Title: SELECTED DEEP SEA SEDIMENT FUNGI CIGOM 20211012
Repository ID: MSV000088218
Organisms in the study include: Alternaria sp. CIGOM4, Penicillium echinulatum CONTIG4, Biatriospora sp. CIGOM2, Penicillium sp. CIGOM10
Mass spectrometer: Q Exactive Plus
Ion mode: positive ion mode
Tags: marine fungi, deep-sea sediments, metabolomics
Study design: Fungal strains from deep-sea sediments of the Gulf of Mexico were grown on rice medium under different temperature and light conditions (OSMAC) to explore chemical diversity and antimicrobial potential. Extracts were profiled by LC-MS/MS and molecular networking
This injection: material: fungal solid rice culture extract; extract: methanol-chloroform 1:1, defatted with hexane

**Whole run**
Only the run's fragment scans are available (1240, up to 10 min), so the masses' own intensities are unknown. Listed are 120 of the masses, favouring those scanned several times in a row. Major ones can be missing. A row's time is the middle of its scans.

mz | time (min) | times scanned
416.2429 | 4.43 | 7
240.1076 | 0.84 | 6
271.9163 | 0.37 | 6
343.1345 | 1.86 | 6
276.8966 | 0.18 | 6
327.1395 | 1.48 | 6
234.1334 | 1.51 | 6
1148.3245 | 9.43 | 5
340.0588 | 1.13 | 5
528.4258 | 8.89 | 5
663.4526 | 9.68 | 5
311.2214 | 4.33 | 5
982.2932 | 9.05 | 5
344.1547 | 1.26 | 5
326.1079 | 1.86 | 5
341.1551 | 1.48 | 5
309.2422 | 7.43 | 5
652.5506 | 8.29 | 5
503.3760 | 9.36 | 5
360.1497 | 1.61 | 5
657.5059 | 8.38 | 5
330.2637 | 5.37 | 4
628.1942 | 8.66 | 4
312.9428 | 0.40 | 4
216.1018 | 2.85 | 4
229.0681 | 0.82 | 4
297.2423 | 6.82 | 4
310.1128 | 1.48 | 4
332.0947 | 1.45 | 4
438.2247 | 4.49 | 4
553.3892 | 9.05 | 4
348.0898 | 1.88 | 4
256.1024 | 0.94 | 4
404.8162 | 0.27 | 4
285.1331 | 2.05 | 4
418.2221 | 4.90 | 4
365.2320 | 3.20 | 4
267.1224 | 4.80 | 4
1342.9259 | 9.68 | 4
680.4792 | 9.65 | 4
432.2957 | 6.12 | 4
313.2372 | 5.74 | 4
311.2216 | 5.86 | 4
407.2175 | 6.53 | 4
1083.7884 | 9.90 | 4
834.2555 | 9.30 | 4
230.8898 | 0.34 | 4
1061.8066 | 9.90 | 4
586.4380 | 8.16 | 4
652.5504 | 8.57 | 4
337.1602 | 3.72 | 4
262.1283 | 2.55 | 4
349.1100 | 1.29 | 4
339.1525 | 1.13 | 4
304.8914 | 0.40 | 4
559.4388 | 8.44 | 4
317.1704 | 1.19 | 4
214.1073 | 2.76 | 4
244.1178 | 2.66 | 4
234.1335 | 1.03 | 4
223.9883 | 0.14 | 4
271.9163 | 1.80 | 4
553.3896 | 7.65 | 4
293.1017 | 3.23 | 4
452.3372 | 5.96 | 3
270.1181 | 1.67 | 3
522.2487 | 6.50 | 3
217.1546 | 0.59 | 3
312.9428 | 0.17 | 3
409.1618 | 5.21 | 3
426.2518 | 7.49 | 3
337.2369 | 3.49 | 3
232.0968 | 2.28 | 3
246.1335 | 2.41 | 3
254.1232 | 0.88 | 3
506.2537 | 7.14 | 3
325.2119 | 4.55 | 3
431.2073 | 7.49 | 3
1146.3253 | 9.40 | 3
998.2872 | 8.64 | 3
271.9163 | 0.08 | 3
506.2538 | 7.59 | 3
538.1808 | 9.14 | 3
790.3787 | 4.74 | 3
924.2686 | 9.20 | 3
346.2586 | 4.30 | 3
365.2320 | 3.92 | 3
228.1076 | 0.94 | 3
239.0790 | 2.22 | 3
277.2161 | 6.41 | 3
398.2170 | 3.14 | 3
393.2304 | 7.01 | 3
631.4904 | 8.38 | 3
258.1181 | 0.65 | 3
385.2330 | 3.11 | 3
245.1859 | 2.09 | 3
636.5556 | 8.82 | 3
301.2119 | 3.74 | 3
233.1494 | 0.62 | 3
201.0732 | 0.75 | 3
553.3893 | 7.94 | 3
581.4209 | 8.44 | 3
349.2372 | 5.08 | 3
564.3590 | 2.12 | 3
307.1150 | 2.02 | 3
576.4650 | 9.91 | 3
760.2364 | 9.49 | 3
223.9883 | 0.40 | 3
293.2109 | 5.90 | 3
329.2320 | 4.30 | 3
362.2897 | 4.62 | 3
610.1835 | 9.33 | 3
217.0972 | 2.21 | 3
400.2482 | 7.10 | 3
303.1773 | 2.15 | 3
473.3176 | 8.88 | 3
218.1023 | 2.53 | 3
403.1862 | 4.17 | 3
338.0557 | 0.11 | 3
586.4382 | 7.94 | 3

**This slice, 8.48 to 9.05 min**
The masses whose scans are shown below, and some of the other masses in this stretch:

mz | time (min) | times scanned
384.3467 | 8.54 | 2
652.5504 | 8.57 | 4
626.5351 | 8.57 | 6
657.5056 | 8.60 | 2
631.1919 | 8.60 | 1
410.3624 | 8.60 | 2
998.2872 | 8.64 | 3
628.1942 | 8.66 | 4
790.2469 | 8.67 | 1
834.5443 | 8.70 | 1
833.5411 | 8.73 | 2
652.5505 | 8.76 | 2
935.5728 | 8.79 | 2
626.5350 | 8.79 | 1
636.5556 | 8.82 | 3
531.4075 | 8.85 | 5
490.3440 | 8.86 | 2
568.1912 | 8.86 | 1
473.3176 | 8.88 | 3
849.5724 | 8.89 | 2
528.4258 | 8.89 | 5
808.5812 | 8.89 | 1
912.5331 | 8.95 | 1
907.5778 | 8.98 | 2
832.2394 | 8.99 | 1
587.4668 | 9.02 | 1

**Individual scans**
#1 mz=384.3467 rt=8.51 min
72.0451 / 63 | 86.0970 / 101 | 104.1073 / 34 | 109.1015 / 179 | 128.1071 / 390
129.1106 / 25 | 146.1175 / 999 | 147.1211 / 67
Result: C23H46NO3+; most likely C23H45NO3 as [M+H]+. No structure assigned. (p = 0.95).
Assigned peaks:
  m/z 146.1175 C7H16NO2+
  m/z 128.1071 C7H14NO+
  m/z 109.1015 C8H13+
  m/z 86.0970 C5H12N+
  m/z 72.0451 C3H6NO+

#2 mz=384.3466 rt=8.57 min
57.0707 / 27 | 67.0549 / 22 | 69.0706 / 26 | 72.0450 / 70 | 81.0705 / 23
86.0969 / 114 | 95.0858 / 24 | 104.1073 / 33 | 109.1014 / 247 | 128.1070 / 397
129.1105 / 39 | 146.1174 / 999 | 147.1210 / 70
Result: C23H46NO3+; most likely C23H45NO3 as [M+H]+. No structure assigned. (p = 0.94). Class: Fatty Acyls.
Assigned peaks:
  m/z 146.1174 C7H16NO2+
  m/z 128.1070 C7H14NO+
  m/z 109.1014 C8H13+
  m/z 86.0969 C5H12N+
  m/z 72.0450 C3H6NO+

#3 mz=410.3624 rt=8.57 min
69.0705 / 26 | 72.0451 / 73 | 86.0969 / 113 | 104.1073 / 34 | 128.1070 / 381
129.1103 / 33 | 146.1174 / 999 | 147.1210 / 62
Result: C25H48NO3+; most likely C25H47NO3 as [M+H]+. No structure assigned. (p = 0.89). Class: Fatty Acyls.
Assigned peaks:
  m/z 146.1174 C7H16NO2+
  m/z 128.1070 C7H14NO+
  m/z 86.0969 C5H12N+
  m/z 72.0451 C3H6NO+

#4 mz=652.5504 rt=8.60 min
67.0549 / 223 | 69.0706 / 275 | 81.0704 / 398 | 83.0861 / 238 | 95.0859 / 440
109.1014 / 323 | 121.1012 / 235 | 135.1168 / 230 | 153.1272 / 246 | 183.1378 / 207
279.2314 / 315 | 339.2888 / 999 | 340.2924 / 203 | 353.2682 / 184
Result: Ion formula C39H74NO6+; adduct and structure open. (p = 1.00). Class: Glycerolipids.
Assigned peaks:
  m/z 183.1378 C11H19O2+
  m/z 153.1272 C10H17O+
  m/z 135.1168 C10H15+
  m/z 121.1012 C9H13+
  m/z 109.1014 C8H13+
  m/z 95.0859 C7H11+
  m/z 83.0861 C6H11+
  m/z 81.0704 C6H9+
  m/z 69.0706 C5H9+
  m/z 67.0549 C5H7+

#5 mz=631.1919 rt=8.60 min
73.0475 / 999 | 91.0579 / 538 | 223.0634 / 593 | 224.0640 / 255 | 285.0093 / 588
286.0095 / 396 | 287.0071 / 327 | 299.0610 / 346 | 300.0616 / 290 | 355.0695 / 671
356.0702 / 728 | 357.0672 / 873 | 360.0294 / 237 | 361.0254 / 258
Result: Formula: undetermined. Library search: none.

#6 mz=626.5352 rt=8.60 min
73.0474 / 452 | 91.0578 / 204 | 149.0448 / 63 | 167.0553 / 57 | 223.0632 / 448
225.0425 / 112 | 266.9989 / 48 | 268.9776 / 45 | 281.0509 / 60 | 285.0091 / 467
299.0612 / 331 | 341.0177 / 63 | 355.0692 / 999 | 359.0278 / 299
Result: Ion formula C37H72NO6+; adduct and structure open. This scan alone may not settle the call. Some main peaks are unassigned, so the spectrum may be mixed.

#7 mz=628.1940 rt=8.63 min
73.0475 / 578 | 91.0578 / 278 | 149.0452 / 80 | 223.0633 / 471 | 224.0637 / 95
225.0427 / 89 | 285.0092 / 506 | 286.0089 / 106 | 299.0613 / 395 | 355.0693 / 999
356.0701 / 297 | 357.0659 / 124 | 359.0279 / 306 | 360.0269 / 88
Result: Reads as siloxane background ion. (p = 0.95)

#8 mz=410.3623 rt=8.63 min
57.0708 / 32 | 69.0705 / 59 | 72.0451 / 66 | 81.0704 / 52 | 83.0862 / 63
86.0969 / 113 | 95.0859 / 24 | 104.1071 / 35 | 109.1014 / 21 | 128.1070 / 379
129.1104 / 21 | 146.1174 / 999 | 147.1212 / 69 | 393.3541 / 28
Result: C25H48NO3+; most likely C25H47NO3 as [M+H]+. No structure assigned. (p = 0.88). Class: Fatty Acyls.
Assigned peaks:
  m/z 146.1174 C7H16NO2+
  m/z 128.1070 C7H14NO+
  m/z 86.0969 C5H12N+
  m/z 83.0862 C6H11+
  m/z 81.0704 C6H9+
  m/z 72.0451 C3H6NO+
  m/z 69.0705 C5H9+

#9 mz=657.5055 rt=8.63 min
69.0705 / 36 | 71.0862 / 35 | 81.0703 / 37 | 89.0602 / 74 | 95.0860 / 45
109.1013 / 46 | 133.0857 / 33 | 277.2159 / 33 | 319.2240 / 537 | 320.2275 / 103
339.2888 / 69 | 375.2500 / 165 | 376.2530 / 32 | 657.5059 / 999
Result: Ion formula C39H70NaO6+; adduct and structure open.

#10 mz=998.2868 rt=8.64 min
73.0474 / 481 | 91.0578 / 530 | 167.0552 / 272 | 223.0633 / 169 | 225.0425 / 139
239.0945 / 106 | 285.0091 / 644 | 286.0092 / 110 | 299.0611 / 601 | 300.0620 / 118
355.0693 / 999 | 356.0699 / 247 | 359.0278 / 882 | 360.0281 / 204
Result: Reads as siloxane background ion. (p = 0.95)

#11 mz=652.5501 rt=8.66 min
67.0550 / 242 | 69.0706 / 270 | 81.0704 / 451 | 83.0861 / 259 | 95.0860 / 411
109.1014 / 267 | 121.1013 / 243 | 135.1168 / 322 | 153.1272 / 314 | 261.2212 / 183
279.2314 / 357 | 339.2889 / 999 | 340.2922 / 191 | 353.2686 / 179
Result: Ion formula C39H74NO6+; adduct and structure open. (p = 1.00). Class: Glycerolipids.
Assigned peaks:
  m/z 353.2686 C21H37O4+
  m/z 261.2212 C18H29O+
  m/z 153.1272 C10H17O+
  m/z 135.1168 C10H15+
  m/z 121.1013 C9H13+
  m/z 109.1014 C8H13+
  m/z 95.0860 C7H11+
  m/z 83.0861 C6H11+
  m/z 81.0704 C6H9+
  m/z 69.0706 C5H9+
  m/z 67.0550 C5H7+

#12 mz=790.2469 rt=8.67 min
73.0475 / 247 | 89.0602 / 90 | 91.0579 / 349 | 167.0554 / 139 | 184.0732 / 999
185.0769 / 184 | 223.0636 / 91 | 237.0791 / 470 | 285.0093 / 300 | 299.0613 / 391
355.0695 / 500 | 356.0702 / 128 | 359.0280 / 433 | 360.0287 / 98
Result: Reads as siloxane background ion. (p = 0.95)

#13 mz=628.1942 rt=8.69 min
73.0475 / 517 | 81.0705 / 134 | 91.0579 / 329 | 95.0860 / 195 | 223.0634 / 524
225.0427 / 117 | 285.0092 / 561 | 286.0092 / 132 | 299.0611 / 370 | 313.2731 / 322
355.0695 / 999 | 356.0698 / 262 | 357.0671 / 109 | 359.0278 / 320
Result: Reads as siloxane background ion. (p = 0.95)

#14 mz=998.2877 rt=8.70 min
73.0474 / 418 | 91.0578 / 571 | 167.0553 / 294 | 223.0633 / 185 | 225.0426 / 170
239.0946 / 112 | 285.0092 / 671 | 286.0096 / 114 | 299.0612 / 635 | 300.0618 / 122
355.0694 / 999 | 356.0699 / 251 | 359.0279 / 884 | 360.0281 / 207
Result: Reads as siloxane background ion. (p = 0.95)

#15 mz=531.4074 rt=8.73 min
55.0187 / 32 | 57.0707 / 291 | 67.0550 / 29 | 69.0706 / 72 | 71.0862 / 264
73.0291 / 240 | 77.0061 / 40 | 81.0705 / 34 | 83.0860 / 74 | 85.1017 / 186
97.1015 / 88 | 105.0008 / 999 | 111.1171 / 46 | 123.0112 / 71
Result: Likely CCCCCCCCCCCCOC(=O)CCSCCC(=O)OCCCCCCC(O)CCCCC or a close isomer (C30H58O5S, [M+H]+). (p = 0.86). Class: Carboxylic acids and derivatives.
Assigned peaks:
  m/z 123.0112 C3H7O3S+
  m/z 111.1171 C8H15+
  m/z 105.0008 C3H5O2S+
  m/z 97.1015 C7H13+
  m/z 85.1017 C6H13+
  m/z 83.0860 C6H11+
  m/z 77.0061 C2H5OS+
  m/z 73.0291 C3H5O2+
  m/z 71.0862 C5H11+
  m/z 69.0706 C5H9+
  m/z 57.0707 C4H9+

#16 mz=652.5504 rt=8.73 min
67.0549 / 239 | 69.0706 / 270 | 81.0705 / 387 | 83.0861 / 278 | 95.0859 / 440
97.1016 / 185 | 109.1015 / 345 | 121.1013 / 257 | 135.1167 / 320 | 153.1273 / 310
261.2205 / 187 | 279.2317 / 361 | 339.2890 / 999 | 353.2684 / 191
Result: Ion formula C39H74NO6+; adduct and structure open. (p = 1.00).
Assigned peaks:
  m/z 353.2684 C21H37O4+
  m/z 279.2317 C18H31O2+
  m/z 153.1273 C10H17O+
  m/z 135.1167 C10H15+
  m/z 121.1013 C9H13+
  m/z 109.1015 C8H13+
  m/z 97.1016 C7H13+
  m/z 95.0859 C7H11+
  m/z 83.0861 C6H11+
  m/z 81.0705 C6H9+
  m/z 69.0706 C5H9+
  m/z 67.0549 C5H7+

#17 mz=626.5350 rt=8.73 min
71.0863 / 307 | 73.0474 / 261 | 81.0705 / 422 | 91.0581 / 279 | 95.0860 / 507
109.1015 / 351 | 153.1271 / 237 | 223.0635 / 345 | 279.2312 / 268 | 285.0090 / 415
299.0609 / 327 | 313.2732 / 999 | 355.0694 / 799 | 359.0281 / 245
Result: Ion formula C37H72NO6+; adduct and structure open. This scan alone may not settle the call.

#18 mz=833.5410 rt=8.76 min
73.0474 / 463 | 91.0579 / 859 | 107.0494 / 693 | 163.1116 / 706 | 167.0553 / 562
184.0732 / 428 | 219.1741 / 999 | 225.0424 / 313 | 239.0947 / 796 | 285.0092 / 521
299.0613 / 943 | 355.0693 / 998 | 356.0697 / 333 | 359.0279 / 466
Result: Low-mass fragments fit 107.0494 C7H7O+. Formula: undetermined. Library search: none.

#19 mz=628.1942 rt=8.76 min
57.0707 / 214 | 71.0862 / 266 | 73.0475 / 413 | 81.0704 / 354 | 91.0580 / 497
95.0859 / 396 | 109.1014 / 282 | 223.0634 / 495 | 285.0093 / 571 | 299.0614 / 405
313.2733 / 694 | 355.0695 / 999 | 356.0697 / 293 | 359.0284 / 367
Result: Reads as siloxane background ion. (p = 0.95)

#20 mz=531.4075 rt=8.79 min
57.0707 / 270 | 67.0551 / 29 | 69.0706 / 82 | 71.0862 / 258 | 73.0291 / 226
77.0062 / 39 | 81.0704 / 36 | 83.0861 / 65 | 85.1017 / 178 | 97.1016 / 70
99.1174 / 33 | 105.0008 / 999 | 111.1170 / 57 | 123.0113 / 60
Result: Likely CCCCCCCCCCCCOC(=O)CCSCCC(=O)OCCCCCCC(O)CCCCC or a close isomer (C30H58O5S, [M+H]+). (p = 0.85). Class: Carboxylic acids and derivatives.
Assigned peaks:
  m/z 123.0113 C3H7O3S+
  m/z 111.1170 C8H15+
  m/z 105.0008 C3H5O2S+
  m/z 97.1016 C7H13+
  m/z 85.1017 C6H13+
  m/z 83.0861 C6H11+
  m/z 73.0291 C3H5O2+
  m/z 71.0862 C5H11+
  m/z 69.0706 C5H9+
  m/z 57.0707 C4H9+

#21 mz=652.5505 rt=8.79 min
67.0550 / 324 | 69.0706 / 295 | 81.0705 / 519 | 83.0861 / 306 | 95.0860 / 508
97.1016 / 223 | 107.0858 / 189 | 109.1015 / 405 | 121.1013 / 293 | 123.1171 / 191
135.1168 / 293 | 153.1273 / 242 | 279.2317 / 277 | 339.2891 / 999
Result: Ion formula C39H74NO6+; adduct and structure open. (p = 1.00). Class: Glycerolipids.
Assigned peaks:
  m/z 279.2317 C18H31O2+
  m/z 153.1273 C10H17O+
  m/z 135.1168 C10H15+
  m/z 123.1171 C9H15+
  m/z 121.1013 C9H13+
  m/z 109.1015 C8H13+
  m/z 107.0858 C8H11+
  m/z 97.1016 C7H13+
  m/z 95.0860 C7H11+
  m/z 83.0861 C6H11+
  m/z 81.0705 C6H9+
  m/z 69.0706 C5H9+
  m/z 67.0550 C5H7+

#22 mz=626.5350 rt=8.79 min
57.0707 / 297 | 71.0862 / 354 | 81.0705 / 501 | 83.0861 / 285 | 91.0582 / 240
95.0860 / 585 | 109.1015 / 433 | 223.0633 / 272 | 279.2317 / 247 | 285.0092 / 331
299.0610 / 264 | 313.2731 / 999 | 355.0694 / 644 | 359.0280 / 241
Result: Ion formula C37H72NO6+; adduct and structure open. (p = 1.00). Class: Glycerolipids.
Assigned peaks:
  m/z 279.2317 C18H31O2+
  m/z 109.1015 C8H13+
  m/z 95.0860 C7H11+
  m/z 83.0861 C6H11+
  m/z 81.0705 C6H9+
  m/z 71.0862 C5H11+
  m/z 57.0707 C4H9+

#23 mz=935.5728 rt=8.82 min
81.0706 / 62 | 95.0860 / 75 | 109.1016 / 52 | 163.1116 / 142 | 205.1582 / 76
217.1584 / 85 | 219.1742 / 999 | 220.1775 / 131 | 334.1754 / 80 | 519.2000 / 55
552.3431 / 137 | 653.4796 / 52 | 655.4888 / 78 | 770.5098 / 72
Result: Low-mass fragments fit 109.1016 C8H13+, 95.0860 C7H11+. Formula: undetermined. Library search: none.

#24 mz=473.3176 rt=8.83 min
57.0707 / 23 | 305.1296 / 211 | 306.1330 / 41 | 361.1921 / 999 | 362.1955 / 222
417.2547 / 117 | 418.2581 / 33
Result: C29H46O3P+; most likely C29H45O3P as [M+H]+. No structure assigned.

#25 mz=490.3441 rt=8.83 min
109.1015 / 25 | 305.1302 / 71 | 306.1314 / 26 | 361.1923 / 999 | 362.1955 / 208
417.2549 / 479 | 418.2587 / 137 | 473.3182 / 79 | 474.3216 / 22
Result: Appears at about the same time as scan 24, and the two masses fit one molecule, C29H45O3P, as [M+H]+ there and [M+NH4]+ here. So this ion is probably C29H49NO3P+.

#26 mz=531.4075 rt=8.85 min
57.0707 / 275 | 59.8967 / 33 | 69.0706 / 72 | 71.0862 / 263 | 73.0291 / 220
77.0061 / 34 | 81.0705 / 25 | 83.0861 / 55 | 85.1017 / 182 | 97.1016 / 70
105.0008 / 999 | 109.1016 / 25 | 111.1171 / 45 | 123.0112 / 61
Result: Likely CCCCCCCCCCCCOC(=O)CCSCCC(=O)OCCCCCCC(O)CCCCC or a close isomer (C30H58O5S, [M+H]+). (p = 0.85). Class: Carboxylic acids and derivatives.
Assigned peaks:
  m/z 123.0112 C3H7O3S+
  m/z 111.1171 C8H15+
  m/z 105.0008 C3H5O2S+
  m/z 97.1016 C7H13+
  m/z 85.1017 C6H13+
  m/z 83.0861 C6H11+
  m/z 73.0291 C3H5O2+
  m/z 71.0862 C5H11+
  m/z 69.0706 C5H9+
  m/z 57.0707 C4H9+

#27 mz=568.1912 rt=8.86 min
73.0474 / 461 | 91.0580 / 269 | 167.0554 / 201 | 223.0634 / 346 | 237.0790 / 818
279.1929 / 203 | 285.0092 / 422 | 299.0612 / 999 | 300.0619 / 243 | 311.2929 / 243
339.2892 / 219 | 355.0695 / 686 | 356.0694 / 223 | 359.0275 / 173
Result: Formula: undetermined. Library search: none.

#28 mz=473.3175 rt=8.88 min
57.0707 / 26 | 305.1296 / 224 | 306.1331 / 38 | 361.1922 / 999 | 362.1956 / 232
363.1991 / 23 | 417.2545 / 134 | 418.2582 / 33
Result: C29H46O3P+; most likely C29H45O3P as [M+H]+. No structure assigned.

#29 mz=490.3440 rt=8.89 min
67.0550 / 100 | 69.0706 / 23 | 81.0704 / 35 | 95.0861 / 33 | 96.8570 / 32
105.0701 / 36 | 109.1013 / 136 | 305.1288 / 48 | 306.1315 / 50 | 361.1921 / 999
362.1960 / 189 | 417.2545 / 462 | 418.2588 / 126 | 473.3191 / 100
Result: Comes out with scan 24, and the two masses fit one molecule, C29H45O3P, as [M+H]+ there and [M+NH4]+ here. The ion is then C29H49NO3P+.

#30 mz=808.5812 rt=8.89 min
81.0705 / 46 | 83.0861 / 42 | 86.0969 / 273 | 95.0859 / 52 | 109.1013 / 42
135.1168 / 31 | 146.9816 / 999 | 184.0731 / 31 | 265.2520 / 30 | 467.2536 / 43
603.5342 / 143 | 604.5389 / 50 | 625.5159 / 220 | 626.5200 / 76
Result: C44H84NNaO8P+; most likely C44H84NO8P as [M+Na]+. No structure assigned. (p = 0.82). Class: Glycerophospholipids.
Assigned peaks:
  m/z 603.5342 C37H72NaO4+
  m/z 467.2536 C23H41NaO6P+
  m/z 146.9816 C2H5NaO4P+
  m/z 109.1013 C8H13+
  m/z 95.0859 C7H11+
  m/z 86.0969 C5H12N+
  m/z 83.0861 C6H11+
  m/z 81.0705 C6H9+

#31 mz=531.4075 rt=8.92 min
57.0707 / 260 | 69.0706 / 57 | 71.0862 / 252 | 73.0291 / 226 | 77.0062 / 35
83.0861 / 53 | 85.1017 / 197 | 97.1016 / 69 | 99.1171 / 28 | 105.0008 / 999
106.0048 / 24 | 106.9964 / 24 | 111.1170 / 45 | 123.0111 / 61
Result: Likely CCCCCCCCCCCCOC(=O)CCSCCC(=O)OCCCCCCC(O)CCCCC or a close isomer (C30H58O5S, [M+H]+). (p = 0.86). Class: Carboxylic acids and derivatives.
Assigned peaks:
  m/z 123.0111 C3H7O3S+
  m/z 111.1170 C8H15+
  m/z 105.0008 C3H5O2S+
  m/z 97.1016 C7H13+
  m/z 85.1017 C6H13+
  m/z 83.0861 C6H11+
  m/z 73.0291 C3H5O2+
  m/z 71.0862 C5H11+
  m/z 69.0706 C5H9+
  m/z 57.0707 C4H9+

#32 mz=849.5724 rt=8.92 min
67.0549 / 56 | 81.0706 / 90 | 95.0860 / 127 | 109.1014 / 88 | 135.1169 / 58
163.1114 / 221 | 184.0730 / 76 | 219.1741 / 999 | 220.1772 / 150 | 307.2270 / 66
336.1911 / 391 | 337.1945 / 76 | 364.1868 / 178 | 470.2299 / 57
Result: Best ion formula, uncertain: C48H81O12+. (p = 0.67).
Assigned peaks:
  m/z 307.2270 C19H31O3+
  m/z 219.1741 C15H23O+
  m/z 163.1114 C11H15O+
  m/z 135.1169 C10H15+
  m/z 109.1014 C8H13+
  m/z 95.0860 C7H11+
  m/z 81.0706 C6H9+
  m/z 67.0549 C5H7+

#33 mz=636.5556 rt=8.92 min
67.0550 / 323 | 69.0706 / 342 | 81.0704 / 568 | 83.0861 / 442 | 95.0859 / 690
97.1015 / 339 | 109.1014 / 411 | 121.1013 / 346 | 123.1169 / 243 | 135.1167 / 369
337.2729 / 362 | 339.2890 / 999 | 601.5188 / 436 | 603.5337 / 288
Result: Level 3: DG 18:1_18:2 | C39H70O5 | [M+NH4]+. Chain lengths come from the fragments; sn-positions and double-bond positions are open.
Assigned peaks:
  m/z 601.5188 C39H69O4+
  m/z 135.1167 C10H15+
  m/z 123.1169 C9H15+
  m/z 121.1013 C9H13+
  m/z 109.1014 C8H13+
  m/z 97.1015 C7H13+
  m/z 95.0859 C7H11+
  m/z 83.0861 C6H11+
  m/z 81.0704 C6H9+
  m/z 69.0706 C5H9+
  m/z 67.0550 C5H7+

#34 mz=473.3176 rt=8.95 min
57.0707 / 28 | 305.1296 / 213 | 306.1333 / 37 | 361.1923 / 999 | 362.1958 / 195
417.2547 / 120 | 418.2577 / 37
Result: C29H46O3P+; most likely C29H45O3P as [M+H]+. No structure assigned.

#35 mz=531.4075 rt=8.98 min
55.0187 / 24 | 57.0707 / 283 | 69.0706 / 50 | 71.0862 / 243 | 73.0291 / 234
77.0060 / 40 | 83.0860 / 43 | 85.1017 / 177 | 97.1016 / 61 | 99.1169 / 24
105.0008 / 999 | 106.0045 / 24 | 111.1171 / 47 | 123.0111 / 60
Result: Likely CCCCCCCCCCCCOC(=O)CCSCCC(=O)OCCCCCCC(O)CCCCC or a close isomer (C30H58O5S, [M+H]+). (p = 0.87). Class: Carboxylic acids and derivatives.
Assigned peaks:
  m/z 123.0111 C3H7O3S+
  m/z 111.1171 C8H15+
  m/z 105.0008 C3H5O2S+
  m/z 97.1016 C7H13+
  m/z 85.1017 C6H13+
  m/z 83.0860 C6H11+
  m/z 73.0291 C3H5O2+
  m/z 71.0862 C5H11+
  m/z 69.0706 C5H9+
  m/z 57.0707 C4H9+

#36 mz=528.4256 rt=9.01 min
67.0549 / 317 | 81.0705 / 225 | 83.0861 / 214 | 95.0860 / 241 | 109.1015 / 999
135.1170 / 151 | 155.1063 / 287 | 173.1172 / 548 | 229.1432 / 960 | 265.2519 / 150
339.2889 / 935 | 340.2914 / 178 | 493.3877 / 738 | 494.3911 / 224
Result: C30H58NO6+; most likely C30H54O6 as [M+NH4]+. No structure assigned. (p = 0.97). Class: Glycerolipids.
Assigned peaks:
  m/z 229.1432 C12H21O4+
  m/z 173.1172 C9H17O3+
  m/z 155.1063 C9H15O2+
  m/z 135.1170 C10H15+
  m/z 109.1015 C8H13+
  m/z 95.0860 C7H11+
  m/z 83.0861 C6H11+
  m/z 81.0705 C6H9+
  m/z 67.0549 C5H7+

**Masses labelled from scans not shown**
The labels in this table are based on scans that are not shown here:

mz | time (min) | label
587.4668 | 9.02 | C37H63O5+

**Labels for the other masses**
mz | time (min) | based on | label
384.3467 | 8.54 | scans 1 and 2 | probably C23H45NO3 [M+H]+
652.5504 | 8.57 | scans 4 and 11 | C39H74NO6+
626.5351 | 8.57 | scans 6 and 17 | probably C37H72NO6+ (the spectrum may be mixed)
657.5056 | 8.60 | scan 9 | probably C39H70NaO6+
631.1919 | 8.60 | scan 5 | no label
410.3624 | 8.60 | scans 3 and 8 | probably C25H47NO3 [M+H]+
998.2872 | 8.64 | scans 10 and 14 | probably a siloxane background ion
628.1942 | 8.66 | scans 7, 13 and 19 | probably a siloxane background ion
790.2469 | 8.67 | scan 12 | probably a siloxane background ion
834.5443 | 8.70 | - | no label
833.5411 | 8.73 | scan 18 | no label
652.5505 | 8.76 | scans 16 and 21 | C39H74NO6+
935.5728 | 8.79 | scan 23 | no label
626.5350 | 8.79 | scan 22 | C37H72NO6+
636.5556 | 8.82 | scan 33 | DG 18:1_18:2, C39H70O5 [M+NH4]+
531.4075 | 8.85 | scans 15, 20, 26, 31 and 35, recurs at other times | likely CCCCCCCCCCCCOC(=O)CCSCCC(=O)OCCCCCCC(O)CCCCC or an isomer, C30H58O5S [M+H]+, usually a lab contaminant (perhaps background, or a peak's tail)
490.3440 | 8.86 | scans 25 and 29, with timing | probably [M+NH4]+ of the molecule that gives 473.3176 (C29H45O3P)
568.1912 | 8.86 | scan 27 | no label
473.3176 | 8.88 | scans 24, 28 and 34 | probably C29H45O3P [M+H]+
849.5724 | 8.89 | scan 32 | tentatively C48H81O12+
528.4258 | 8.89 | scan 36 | probably C30H54O6 [M+NH4]+
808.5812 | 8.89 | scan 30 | probably C44H84NO8P [M+Na]+
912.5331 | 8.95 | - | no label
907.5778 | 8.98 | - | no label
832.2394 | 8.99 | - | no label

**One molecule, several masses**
- At 8.88 min, 2 masses probably come from one molecule, C29H45O3P: 473.3176 [M+H]+ and 490.3440 [M+NH4]+.